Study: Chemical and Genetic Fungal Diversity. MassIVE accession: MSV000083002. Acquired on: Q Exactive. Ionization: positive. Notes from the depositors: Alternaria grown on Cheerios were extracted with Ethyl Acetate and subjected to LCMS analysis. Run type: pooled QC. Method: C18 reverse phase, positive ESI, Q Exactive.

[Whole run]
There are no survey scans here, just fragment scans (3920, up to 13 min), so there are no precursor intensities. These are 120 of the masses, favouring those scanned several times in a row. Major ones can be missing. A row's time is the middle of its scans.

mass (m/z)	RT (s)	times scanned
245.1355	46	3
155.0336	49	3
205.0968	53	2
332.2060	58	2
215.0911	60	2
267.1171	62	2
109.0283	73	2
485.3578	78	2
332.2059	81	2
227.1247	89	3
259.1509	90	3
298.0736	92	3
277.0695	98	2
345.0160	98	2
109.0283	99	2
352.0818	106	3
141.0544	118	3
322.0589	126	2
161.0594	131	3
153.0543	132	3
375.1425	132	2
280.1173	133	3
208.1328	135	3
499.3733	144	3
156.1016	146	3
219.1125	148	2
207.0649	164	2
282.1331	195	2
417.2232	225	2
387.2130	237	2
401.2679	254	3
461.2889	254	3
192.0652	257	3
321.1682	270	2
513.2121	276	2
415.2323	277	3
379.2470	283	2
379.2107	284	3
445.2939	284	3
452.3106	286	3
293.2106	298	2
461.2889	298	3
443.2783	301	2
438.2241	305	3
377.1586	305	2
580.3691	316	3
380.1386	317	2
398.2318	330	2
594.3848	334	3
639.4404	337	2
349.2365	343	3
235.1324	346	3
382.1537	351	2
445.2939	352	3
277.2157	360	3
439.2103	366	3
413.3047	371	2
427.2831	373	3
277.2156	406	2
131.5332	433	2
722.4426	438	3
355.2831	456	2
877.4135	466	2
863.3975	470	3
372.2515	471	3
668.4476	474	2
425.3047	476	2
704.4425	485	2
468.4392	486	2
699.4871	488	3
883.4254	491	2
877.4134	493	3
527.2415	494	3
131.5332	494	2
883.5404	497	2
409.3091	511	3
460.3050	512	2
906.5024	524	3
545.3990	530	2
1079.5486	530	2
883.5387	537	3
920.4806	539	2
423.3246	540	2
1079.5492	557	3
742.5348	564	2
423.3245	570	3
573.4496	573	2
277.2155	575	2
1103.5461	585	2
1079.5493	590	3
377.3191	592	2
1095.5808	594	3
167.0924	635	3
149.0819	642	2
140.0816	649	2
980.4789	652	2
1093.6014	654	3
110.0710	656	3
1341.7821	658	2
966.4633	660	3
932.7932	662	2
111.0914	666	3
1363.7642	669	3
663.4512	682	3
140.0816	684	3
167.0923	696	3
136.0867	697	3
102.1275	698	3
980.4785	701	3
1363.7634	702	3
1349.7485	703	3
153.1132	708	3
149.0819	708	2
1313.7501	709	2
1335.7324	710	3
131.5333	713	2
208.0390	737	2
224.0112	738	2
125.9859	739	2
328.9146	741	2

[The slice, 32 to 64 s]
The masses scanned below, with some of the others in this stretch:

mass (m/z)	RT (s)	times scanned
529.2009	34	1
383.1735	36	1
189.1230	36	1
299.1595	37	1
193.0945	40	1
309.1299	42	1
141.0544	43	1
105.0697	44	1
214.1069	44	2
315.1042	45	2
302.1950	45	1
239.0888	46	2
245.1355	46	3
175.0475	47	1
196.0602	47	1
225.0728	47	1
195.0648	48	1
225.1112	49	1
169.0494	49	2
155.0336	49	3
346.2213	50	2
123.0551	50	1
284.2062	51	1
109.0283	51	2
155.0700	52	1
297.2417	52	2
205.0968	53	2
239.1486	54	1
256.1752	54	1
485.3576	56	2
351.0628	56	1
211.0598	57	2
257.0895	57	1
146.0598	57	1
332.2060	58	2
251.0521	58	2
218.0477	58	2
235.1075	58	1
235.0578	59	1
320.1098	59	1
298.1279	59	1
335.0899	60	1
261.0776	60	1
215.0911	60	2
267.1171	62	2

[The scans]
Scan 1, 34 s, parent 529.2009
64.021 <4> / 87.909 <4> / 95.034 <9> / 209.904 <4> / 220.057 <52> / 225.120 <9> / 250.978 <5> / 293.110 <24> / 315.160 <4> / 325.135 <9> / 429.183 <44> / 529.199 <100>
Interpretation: Ion C21H34N2NaO12+, likely [M+Na]+ of C21H34N2O12; structure open.

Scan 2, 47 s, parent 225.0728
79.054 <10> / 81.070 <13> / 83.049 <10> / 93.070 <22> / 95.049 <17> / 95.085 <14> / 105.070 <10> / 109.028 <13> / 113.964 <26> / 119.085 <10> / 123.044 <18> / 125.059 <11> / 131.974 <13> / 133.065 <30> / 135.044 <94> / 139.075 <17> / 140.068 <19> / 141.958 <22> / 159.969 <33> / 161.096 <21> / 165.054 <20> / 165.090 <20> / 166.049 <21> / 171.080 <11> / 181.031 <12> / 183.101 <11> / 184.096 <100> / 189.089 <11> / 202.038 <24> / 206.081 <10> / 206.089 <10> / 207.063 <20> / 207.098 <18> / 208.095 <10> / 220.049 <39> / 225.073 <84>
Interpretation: Neutral losses: H2O to 207.063. Composition C9H14NaO5+; not identified further. Another ion of the same compound would help confirm this.

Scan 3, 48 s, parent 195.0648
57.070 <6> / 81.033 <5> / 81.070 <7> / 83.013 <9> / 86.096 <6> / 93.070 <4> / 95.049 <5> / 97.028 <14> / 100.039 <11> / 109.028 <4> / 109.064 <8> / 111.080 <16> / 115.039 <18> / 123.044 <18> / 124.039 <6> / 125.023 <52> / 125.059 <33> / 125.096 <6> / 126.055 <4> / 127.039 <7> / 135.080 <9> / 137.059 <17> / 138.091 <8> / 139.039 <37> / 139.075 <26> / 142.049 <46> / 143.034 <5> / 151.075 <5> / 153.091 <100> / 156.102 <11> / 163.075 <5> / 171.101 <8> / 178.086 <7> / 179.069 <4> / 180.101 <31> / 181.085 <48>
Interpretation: Ion C10H11O4+, likely [M+H]+ of C10H10O4; structure open. Much of the strong signal is not assigned to this ion.

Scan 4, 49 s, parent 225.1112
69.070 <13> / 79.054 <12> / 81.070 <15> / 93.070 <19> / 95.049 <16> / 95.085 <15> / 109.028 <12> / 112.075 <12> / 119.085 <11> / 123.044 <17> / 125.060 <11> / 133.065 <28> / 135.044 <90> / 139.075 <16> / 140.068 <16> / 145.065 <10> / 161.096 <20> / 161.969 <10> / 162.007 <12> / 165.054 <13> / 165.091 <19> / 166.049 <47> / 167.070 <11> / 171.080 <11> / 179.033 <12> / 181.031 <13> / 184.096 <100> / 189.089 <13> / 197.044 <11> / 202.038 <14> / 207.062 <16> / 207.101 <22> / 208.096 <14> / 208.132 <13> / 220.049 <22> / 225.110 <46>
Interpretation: Neutral losses: H2O to 207.101, C2H4O2 to 165.091, CH2O2 + H2O to 161.096, C5H8O4 to 93.070. Ion C12H17O4+, likely [M+H]+ of C12H16O4; structure open.

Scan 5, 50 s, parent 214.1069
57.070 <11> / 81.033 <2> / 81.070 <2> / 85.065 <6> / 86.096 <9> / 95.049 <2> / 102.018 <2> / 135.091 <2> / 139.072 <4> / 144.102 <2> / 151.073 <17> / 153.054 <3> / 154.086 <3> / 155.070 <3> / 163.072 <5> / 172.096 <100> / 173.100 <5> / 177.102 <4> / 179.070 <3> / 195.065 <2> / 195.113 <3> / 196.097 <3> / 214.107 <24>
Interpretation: Neutral losses: C2H2O to 172.096. Assigned product ions: 172.096 C8H14NO3+, 86.096 C5H12N+, 85.065 C5H9O+, 57.070 C4H9+. Ion C10H16NO4+, likely [M+H]+ of C10H15NO4; structure open.

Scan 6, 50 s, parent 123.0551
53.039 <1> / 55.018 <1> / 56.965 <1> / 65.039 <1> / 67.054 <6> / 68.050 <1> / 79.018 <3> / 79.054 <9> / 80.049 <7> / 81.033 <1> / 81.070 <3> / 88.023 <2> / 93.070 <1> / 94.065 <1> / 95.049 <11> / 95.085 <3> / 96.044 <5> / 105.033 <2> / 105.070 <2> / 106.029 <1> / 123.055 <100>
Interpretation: Neutral losses: HCN to 96.044, HNCO to 80.049. Composition C6H7N2O+; not identified further.

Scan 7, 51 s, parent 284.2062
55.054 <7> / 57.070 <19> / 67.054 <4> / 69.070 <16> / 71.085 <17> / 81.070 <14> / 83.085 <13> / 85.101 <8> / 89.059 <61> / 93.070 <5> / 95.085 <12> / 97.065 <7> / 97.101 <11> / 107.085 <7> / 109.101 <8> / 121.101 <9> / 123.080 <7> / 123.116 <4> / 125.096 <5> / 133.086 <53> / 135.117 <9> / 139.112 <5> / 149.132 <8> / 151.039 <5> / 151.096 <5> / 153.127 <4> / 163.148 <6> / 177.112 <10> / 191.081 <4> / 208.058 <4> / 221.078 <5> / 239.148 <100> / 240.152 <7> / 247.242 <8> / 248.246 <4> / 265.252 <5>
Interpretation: Neutral losses: C2H7N to 239.148. Fragments: 239.148 C10H23O6+, 133.086 C6H13O3+, 89.059 C4H9O2+, 57.070 C4H9+. Ion C12H30NO6+, likely [M+NH4]+ of C12H26O6; structure open.
Chance of each structure for C12H26O6 [M+NH4]+:
11% 3,6,9,12,15-Pentaoxaheptadecan-1-ol, CCOCCOCCOCCOCCOCCO
89% something else

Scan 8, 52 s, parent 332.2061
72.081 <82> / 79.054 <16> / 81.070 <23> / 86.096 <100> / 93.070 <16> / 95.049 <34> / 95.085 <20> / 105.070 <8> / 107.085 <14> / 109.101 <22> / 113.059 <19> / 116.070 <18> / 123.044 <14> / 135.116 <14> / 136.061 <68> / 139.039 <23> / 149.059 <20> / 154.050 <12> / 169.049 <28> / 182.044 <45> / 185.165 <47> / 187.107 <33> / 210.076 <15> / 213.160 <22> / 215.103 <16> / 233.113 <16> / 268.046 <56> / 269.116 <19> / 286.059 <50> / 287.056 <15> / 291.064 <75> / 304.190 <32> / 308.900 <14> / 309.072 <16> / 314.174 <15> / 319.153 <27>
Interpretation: Best ion formula, uncertain: C16H30NO6+. A better scan would help confirm this.

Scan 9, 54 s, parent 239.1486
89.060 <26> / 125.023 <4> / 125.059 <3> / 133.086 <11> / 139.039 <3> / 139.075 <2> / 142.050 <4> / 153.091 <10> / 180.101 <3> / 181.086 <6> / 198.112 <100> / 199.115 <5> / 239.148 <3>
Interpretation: Best ion formula, uncertain: C10H23O6+. Much of the strong signal is not assigned to this ion.

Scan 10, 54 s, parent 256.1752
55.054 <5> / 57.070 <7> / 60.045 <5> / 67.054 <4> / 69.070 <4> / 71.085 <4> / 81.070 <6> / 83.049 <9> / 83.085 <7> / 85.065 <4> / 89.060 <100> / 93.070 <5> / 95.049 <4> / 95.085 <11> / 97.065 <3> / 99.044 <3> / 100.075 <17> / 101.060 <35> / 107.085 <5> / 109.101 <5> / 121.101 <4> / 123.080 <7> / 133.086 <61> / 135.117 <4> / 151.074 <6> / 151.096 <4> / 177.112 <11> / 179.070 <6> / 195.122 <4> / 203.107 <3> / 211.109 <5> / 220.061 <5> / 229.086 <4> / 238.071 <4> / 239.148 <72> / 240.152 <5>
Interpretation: Neutral losses: NH3 to 239.148. Fragment formulas: 239.148 C10H23O6+, 133.086 C6H13O3+, 101.060 C5H9O2+, 89.060 C4H9O2+. Tentatively pentaethylene glycol, OCCOCCOCCOCCOCCO (C10H22O6, [M+NH4]+).
Chance of each structure for C10H22O6 [M+NH4]+:
61% pentaethylene glycol, OCCOCCOCCOCCOCCO
39% something else

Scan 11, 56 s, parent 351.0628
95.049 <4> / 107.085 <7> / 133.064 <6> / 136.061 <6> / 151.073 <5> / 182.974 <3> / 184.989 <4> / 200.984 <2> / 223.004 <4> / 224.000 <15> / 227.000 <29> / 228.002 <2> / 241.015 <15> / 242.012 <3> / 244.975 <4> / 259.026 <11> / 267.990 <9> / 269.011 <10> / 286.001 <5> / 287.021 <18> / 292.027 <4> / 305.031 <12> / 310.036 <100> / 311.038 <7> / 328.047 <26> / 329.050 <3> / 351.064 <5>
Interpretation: Probably not a sample metabolite as such: iron adduct ion, FeC14H19N2O5+.

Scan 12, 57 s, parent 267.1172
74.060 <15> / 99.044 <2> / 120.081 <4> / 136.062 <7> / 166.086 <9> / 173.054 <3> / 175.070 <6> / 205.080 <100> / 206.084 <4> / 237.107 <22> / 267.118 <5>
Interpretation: Neutral losses: CH2O to 237.107. Ion C8H16N6NaO3+, likely [M+Na]+ of C8H16N6O3; structure open.
Chance of each structure for C8H16N6O3 [M+Na]+:
47% COCN(COC)c1nc(N)nc(NCO)n1
10% COCNc1nc(NCO)nc(NCOC)n1
5% COCNc1nc(N)nc(N(CO)COC)n1
38% something else

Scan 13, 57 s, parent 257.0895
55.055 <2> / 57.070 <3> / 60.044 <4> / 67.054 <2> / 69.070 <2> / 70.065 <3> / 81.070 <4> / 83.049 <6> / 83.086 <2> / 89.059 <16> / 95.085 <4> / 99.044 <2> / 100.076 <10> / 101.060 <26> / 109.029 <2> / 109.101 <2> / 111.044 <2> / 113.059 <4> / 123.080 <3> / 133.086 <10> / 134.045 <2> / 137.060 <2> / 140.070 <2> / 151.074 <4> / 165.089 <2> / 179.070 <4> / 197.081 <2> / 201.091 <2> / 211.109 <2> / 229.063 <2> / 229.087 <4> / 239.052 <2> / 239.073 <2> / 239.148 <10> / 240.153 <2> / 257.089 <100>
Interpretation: Best ion formula, uncertain: C12H14N2NaO3+. Another ion of the same compound would help confirm this.

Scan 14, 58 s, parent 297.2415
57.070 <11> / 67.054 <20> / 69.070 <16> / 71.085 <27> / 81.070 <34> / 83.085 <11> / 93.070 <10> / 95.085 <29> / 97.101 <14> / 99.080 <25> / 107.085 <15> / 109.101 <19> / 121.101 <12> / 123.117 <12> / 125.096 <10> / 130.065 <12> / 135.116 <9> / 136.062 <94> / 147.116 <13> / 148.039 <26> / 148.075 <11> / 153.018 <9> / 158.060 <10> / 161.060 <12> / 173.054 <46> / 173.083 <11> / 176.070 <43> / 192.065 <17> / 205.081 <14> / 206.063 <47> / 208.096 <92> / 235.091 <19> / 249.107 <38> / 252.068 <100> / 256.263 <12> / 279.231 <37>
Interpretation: Neutral losses: H2O to 279.231. Composition C18H33O3+; not identified further. Much of the strong signal is not assigned to this ion.

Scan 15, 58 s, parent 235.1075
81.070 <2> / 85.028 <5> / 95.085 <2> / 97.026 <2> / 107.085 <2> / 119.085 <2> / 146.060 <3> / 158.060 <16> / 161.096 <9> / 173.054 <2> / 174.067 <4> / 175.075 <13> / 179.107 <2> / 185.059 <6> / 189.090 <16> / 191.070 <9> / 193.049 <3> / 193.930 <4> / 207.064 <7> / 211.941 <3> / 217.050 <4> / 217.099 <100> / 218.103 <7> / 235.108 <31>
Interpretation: Best ion formula, uncertain: C12H15N2O3+. A better scan would help confirm this.

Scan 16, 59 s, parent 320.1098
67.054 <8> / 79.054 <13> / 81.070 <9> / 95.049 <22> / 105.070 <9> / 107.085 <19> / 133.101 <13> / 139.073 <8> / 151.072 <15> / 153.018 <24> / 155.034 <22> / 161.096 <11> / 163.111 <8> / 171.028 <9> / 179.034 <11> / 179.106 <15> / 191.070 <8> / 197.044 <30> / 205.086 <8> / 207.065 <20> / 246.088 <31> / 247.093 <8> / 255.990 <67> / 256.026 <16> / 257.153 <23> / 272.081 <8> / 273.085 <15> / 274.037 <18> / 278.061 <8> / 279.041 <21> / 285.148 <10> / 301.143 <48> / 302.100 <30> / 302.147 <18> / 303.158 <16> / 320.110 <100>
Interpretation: Neutral losses: H2O to 302.100. Ion C14H19NNaO6+, likely [M+Na]+ of C14H19NO6; structure open. A better scan would help confirm this.

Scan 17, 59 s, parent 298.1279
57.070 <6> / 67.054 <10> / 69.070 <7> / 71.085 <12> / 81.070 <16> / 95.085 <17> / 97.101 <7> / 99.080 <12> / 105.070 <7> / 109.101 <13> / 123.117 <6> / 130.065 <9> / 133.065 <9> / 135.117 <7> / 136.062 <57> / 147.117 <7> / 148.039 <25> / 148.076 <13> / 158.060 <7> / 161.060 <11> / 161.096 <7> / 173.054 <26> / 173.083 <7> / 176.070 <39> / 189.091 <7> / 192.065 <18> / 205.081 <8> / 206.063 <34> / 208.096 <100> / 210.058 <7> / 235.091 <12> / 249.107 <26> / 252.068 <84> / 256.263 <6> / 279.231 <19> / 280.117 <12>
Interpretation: Comes out with scan 16, and the two masses fit one molecule, C14H19NO6, as [M+Na]+ there and [M+H]+ here. The ion is then C14H20NO6+.

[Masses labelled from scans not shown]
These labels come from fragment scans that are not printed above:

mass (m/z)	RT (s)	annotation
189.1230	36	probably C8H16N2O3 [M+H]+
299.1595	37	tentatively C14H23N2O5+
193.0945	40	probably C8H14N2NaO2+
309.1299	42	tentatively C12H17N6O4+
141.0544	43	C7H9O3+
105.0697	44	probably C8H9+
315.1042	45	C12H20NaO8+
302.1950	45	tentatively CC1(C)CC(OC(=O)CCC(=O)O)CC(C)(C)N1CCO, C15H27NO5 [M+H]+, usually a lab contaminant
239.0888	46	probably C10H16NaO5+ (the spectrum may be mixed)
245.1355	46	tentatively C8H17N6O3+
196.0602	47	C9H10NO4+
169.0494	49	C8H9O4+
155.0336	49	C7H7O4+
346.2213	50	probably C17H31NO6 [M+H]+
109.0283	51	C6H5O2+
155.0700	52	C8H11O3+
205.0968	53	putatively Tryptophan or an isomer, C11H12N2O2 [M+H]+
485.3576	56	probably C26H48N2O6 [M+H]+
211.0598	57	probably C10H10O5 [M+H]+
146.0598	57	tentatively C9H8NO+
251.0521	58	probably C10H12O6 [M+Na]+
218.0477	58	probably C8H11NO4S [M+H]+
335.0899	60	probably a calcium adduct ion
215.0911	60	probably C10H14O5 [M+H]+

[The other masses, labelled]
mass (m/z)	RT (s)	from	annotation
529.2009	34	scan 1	probably C21H34N2O12 [M+Na]+
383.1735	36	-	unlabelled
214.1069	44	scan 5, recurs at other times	probably C10H15NO4 [M+H]+ (perhaps background, or a peak's tail)
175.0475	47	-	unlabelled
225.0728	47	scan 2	probably C9H14NaO5+
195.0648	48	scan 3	probably C10H10O4 [M+H]+ (the spectrum may be mixed)
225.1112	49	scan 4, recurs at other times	probably C12H16O4 [M+H]+ (perhaps background, or a peak's tail)
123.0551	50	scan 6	probably C6H7N2O+
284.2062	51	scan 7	probably C12H26O6 [M+NH4]+
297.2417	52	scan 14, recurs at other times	probably C18H33O3+ (the spectrum may be mixed) (perhaps background, or a peak's tail)
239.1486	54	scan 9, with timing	probably [M+H]+ of the molecule that gives 256.1752 (tentatively pentaethylene glycol), usually a lab contaminant
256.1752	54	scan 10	tentatively pentaethylene glycol, C10H22O6 [M+NH4]+, usually a lab contaminant
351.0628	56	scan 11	probably an iron adduct ion
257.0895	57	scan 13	tentatively C12H14N2NaO3+
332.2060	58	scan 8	tentatively C16H30NO6+
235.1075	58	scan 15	tentatively C12H15N2O3+
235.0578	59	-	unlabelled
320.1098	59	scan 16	probably C14H19NO6 [M+Na]+
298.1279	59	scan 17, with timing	probably [M+H]+ of the molecule that gives 320.1098 (C14H19NO6)
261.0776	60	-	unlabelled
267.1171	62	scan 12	probably C8H16N6O3 [M+Na]+

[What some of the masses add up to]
- At 54 s, 2 masses probably come from one molecule, tentatively pentaethylene glycol (C10H22O6), usually a lab contaminant: 256.1752 [M+NH4]+ and 239.1486 [M+H]+.
- At 59 s, 2 masses probably come from one molecule, C14H19NO6: 320.1098 [M+Na]+ and 298.1279 [M+H]+.